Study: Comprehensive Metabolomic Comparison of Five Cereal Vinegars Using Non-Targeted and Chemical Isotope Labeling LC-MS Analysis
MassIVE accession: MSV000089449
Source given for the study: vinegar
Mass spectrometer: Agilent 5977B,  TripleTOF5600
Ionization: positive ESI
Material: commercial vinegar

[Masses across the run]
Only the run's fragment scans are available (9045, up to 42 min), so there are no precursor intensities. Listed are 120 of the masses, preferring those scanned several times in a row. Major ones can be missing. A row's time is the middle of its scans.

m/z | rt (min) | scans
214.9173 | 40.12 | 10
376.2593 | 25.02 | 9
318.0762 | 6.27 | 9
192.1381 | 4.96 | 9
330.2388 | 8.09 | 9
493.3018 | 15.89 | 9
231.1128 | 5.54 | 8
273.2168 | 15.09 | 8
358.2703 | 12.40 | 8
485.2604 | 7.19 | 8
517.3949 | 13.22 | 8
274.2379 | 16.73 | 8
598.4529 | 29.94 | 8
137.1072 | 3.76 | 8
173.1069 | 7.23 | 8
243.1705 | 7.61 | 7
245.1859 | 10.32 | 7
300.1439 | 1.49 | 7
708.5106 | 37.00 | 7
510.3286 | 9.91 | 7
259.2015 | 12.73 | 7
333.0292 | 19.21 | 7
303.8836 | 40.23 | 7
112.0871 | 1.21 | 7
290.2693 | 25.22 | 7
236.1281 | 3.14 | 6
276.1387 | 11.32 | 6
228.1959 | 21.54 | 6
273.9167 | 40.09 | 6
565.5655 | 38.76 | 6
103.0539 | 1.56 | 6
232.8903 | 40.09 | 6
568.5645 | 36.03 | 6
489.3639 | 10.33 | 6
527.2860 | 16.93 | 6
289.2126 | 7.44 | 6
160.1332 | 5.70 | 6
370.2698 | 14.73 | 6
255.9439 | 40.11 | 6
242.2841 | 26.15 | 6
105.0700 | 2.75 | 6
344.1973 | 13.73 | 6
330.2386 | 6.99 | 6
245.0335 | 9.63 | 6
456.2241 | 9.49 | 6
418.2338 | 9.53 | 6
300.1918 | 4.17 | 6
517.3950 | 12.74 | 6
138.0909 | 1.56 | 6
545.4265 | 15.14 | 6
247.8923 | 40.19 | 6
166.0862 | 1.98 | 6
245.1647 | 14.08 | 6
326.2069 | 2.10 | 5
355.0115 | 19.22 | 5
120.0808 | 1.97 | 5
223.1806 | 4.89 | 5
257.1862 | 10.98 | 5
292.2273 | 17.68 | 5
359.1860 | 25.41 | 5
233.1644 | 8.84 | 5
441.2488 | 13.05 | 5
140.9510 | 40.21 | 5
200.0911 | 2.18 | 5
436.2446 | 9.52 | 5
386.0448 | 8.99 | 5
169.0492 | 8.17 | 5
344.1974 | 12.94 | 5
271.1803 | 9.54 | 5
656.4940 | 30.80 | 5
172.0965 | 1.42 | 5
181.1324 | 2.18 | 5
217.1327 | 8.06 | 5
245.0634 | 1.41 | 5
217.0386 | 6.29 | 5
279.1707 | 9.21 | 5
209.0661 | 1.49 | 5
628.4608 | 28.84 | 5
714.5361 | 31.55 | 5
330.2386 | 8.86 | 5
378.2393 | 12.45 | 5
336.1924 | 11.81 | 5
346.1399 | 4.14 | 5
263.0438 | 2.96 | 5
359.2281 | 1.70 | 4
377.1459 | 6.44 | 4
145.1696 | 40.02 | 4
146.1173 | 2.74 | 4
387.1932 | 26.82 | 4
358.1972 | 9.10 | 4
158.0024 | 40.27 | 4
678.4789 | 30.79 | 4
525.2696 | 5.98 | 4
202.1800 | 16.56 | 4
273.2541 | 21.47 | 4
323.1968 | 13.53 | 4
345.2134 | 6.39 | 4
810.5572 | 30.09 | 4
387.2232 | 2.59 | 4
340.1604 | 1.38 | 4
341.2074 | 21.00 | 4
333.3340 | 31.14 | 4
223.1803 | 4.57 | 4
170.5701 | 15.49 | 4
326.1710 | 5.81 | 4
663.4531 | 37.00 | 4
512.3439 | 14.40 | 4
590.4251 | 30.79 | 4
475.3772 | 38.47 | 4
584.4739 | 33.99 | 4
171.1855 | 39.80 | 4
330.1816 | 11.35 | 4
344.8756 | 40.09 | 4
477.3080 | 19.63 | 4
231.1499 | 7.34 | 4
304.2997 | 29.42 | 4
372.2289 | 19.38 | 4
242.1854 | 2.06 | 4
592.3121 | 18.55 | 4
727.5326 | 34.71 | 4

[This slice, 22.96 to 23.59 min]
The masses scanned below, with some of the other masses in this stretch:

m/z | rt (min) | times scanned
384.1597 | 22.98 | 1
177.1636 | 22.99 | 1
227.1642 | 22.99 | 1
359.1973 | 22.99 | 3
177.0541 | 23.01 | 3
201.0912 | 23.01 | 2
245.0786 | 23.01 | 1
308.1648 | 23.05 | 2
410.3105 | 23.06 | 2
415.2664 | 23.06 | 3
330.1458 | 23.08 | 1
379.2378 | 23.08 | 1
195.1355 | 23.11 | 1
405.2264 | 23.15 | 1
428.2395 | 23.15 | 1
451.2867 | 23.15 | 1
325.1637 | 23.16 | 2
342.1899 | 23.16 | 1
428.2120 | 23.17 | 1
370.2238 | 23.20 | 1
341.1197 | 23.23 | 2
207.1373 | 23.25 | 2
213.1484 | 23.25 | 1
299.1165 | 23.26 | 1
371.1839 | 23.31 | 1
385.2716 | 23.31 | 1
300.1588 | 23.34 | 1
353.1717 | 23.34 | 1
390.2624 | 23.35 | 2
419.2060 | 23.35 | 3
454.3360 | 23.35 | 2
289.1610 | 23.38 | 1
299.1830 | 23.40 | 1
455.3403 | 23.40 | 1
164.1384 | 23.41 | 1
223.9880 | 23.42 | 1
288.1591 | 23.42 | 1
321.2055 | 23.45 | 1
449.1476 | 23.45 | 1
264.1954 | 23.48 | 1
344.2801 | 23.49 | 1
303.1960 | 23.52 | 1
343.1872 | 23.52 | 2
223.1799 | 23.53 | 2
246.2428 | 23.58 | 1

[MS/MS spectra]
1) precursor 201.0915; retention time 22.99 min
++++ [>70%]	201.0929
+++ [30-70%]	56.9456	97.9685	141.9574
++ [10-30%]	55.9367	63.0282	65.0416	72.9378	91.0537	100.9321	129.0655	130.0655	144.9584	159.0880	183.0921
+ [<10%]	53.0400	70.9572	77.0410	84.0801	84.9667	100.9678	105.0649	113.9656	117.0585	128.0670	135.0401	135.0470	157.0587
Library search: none. No confident formula. By mass alone: 130.0655 C9H8N+, 84.0801 C5H10N+. Commonly read as 130.0655 (indole methylene), though other structures fit.

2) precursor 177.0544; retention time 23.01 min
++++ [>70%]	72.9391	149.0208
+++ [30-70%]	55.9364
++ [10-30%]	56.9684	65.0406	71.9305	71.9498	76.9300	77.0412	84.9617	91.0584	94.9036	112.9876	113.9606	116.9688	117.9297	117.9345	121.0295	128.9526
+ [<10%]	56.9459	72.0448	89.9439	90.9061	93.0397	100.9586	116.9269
Ion formula probably C10H9O3+. Much of the strong signal is not assigned to this ion.

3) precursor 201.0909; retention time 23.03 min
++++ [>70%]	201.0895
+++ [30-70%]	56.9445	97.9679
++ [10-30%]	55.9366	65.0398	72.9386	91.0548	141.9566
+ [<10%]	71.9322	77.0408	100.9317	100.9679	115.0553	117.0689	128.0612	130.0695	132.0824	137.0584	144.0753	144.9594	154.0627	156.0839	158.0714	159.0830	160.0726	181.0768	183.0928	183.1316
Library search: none. No confident formula. By mass alone: 115.0553 C9H7+, 91.0548 C7H7+, 65.0398 C5H5+. Commonly read as 91.0548 (benzyl or tropylium), though other structures fit.

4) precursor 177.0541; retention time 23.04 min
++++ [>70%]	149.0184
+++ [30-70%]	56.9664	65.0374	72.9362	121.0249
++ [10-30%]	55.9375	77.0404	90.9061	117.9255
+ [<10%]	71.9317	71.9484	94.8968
Ion formula probably C10H9O3+. A better scan would help confirm this. Much of the strong signal is not assigned to this ion.

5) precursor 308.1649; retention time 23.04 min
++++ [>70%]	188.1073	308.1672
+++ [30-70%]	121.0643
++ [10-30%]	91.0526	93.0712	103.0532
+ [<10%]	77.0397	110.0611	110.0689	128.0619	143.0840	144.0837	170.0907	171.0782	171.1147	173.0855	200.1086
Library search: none. No confident formula. By mass alone: 93.0712 C7H9+, 77.0397 C6H5+.

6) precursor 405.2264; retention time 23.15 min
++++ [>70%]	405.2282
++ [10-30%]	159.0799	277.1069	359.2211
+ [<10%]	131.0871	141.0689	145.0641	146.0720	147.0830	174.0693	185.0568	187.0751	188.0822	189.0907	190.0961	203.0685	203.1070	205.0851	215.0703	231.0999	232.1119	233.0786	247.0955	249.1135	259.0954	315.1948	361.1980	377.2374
Likely formula C23H32O6 ([M+H]+, ion C23H33O6+).
Peak assignments: m/z 405.2282 C23H33O6+ (precursor); m/z 359.2211 C22H31O4+ (CH2O2 lost); m/z 315.1948 C20H27O3+ (C3H6O3 lost); m/z 277.1069 C15H17O5+; m/z 259.0954 C15H15O4+; m/z 249.1135 C14H17O4+; m/z 247.0955 C14H15O4+; m/z 215.0703 C13H11O3+; m/z 205.0851 C12H13O3+; m/z 203.1070 C13H15O2+; m/z 189.0907 C12H13O2+; m/z 188.0822 C12H12O2+•; m/z 187.0751 C12H11O2+; m/z 159.0799 C11H11O+; m/z 146.0720 C10H10O+•; m/z 145.0641 C10H9O+
Structure candidates for C23H32O6 [M+H]+, most likely first: CCCCCCCC(O)C1C(=O)OC2(C)C(=O)C=C3C=C(CC(C)O)OC=C3C12 (in silico) (0.07); CCCCCCCC(O)C1C(=O)OC2(C)C(=O)C3=C(C=C(C4OC4C)OC3)CC12 (in silico) (0.03); none of these (0.90)

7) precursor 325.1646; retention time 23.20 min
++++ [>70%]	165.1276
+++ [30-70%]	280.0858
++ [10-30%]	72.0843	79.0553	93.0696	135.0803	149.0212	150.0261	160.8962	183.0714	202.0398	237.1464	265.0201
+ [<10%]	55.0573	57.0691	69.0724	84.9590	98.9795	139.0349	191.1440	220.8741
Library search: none. No confident formula. By mass alone: 93.0696 C7H9+, 79.0553 C6H7+.

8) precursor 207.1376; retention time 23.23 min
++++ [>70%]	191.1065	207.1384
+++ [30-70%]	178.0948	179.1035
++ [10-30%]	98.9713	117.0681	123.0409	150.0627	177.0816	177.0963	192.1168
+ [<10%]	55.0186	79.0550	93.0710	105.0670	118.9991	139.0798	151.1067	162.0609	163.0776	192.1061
Likely formula C13H18O2 ([M+H]+, ion C13H19O2+).

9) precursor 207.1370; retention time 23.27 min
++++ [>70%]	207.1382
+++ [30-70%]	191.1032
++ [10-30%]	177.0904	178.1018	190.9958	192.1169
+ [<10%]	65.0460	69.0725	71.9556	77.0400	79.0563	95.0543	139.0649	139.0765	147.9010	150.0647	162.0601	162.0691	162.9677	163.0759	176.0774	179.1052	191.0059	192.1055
Ion formula probably C13H19O2+.

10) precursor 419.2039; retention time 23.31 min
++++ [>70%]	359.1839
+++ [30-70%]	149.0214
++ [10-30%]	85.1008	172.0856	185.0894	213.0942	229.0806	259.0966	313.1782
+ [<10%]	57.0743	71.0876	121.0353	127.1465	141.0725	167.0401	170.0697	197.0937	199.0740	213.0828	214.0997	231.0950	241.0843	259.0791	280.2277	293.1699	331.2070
Ion formula probably C21H32NaO7+.
Peak assignments: m/z 359.1839 C19H28NaO5+ (C2H4O2 lost); m/z 241.0843 C13H14NaO3+; m/z 197.0937 C12H14NaO+; m/z 172.0856 C10H13NaO+•; m/z 149.0214 C6H6NaO3+; m/z 85.1008 C6H13+

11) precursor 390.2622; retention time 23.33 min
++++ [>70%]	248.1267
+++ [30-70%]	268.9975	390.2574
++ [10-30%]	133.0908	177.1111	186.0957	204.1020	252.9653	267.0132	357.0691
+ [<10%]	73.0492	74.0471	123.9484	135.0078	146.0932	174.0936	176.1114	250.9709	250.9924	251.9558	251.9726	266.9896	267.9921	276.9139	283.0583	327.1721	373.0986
Ion formula probably C23H36NO4+.

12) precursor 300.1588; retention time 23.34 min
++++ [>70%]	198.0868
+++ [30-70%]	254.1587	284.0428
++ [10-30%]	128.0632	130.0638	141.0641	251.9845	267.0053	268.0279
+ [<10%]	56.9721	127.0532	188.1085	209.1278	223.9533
Ion formula probably C18H22NO3+. Much of the strong signal is not assigned to this ion.

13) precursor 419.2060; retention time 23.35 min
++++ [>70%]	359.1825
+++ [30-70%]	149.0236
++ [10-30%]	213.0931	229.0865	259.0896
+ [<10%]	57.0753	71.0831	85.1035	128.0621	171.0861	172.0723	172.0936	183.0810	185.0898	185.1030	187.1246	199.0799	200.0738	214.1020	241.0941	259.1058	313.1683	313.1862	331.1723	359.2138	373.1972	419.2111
Ion formula probably C23H31O7+. The call may need more than this one scan.

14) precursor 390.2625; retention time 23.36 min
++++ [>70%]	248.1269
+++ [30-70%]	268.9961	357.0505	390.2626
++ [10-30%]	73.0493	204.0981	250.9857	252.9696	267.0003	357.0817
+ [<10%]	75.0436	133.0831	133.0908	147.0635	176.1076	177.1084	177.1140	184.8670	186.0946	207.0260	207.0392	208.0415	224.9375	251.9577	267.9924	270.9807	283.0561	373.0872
Ion formula probably C23H36NO4+. Much of the strong signal is not assigned to this ion.

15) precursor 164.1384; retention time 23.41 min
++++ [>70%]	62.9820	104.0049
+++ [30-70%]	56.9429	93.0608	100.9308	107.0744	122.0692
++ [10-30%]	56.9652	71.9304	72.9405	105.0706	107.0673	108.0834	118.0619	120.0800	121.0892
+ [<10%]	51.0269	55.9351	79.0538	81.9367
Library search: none. No confident formula.

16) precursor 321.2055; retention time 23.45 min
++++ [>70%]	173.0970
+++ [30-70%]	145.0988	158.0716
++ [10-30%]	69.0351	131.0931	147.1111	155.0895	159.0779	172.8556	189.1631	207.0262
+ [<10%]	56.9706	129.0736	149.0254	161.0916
Likely formula C19H28O4 ([M+H]+, ion C19H29O4+).

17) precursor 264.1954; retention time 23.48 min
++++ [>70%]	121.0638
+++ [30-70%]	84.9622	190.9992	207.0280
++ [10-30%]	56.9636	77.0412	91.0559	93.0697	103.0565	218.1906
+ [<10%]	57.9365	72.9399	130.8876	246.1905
Likely formula C16H25NO2 ([M+H]+, ion C16H26NO2+). Much of the strong signal is not assigned to this ion.

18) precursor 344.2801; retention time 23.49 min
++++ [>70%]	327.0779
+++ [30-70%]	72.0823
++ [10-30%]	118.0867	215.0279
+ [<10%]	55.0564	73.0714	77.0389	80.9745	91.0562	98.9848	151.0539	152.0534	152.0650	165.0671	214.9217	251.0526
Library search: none. No confident formula. By mass alone: 118.0867 C5H12NO2+, 77.0389 C6H5+.

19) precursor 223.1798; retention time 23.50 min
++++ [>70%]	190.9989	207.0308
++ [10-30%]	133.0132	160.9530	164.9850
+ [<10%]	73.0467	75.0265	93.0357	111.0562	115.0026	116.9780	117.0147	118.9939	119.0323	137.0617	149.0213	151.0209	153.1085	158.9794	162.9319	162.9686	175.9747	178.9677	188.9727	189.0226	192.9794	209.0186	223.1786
Likely formula C13H22N2O ([M+H]+, ion C13H23N2O+). Much of the strong signal is not assigned to this ion.

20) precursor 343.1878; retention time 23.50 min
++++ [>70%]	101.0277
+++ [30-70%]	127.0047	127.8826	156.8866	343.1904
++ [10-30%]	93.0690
Elutes with scan 16, and together they fit one molecule, C19H28O4, as [M+H]+ there and [M+Na]+ here. That would make the ion C19H28NaO4+.

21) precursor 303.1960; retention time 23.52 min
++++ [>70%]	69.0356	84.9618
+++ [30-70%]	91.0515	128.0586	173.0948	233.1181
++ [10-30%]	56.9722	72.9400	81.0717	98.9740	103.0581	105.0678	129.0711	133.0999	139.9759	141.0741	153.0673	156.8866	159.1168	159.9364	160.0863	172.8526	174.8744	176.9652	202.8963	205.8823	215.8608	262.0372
Ion formula probably C19H27O3+. Much of the strong signal is not assigned to this ion.

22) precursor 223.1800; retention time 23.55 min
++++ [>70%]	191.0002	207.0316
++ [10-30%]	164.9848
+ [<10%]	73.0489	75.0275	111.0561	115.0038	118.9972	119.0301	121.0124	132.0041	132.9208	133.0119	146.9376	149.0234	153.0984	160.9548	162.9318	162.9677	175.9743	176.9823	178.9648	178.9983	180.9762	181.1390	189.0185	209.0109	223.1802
Likely formula C13H22N2O ([M+H]+, ion C13H23N2O+). Much of the strong signal is not assigned to this ion.

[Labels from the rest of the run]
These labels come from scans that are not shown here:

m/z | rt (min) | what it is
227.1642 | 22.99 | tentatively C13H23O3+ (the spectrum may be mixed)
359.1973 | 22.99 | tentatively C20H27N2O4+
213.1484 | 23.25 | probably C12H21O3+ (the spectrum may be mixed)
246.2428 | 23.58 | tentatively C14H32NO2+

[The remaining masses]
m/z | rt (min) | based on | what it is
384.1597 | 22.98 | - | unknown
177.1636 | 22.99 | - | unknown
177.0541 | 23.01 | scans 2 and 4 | tentatively C10H9O3+ (the spectrum may be mixed)
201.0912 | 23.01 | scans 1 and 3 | unknown
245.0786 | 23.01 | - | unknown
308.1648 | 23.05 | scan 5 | unknown
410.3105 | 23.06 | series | probably an ethoxylated polymer, one of a series with steps of C2H4O
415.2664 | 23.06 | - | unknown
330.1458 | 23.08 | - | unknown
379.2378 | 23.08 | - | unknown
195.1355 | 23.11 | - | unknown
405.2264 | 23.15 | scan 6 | probably C23H32O6 [M+H]+
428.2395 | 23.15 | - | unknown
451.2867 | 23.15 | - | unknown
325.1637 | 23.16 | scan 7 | unknown
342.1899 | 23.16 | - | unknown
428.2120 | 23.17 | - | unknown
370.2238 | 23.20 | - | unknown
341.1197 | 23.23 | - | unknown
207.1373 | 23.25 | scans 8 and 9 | probably C13H18O2 [M+H]+
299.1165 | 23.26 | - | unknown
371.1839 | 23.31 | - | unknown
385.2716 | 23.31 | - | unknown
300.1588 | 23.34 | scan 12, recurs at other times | tentatively C18H22NO3+ (the spectrum may be mixed) (perhaps background, or a peak's tail)
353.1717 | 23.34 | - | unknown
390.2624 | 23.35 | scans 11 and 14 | tentatively C23H36NO4+
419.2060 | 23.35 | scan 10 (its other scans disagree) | tentatively C21H32NaO7+
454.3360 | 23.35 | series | probably an ethoxylated polymer, one of a series with steps of C2H4O
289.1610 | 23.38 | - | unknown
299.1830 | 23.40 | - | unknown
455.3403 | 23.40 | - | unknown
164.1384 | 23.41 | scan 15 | unknown
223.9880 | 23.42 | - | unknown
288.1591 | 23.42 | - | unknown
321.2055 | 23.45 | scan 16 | probably C19H28O4 [M+H]+
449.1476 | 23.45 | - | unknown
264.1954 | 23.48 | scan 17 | probably C16H25NO2 [M+H]+ (the spectrum may be mixed)
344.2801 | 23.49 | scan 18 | unknown
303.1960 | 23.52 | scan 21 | tentatively C19H27O3+ (the spectrum may be mixed)
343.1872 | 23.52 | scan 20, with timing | probably [M+Na]+ of the molecule that gives 321.2055 (C19H28O4)
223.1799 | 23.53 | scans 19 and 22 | probably C13H22N2O [M+H]+ (the spectrum may be mixed)

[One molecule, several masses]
- At 23.45 min, 2 masses probably come from one molecule, C19H28O4: 321.2055 [M+H]+ and 343.1872 [M+Na]+.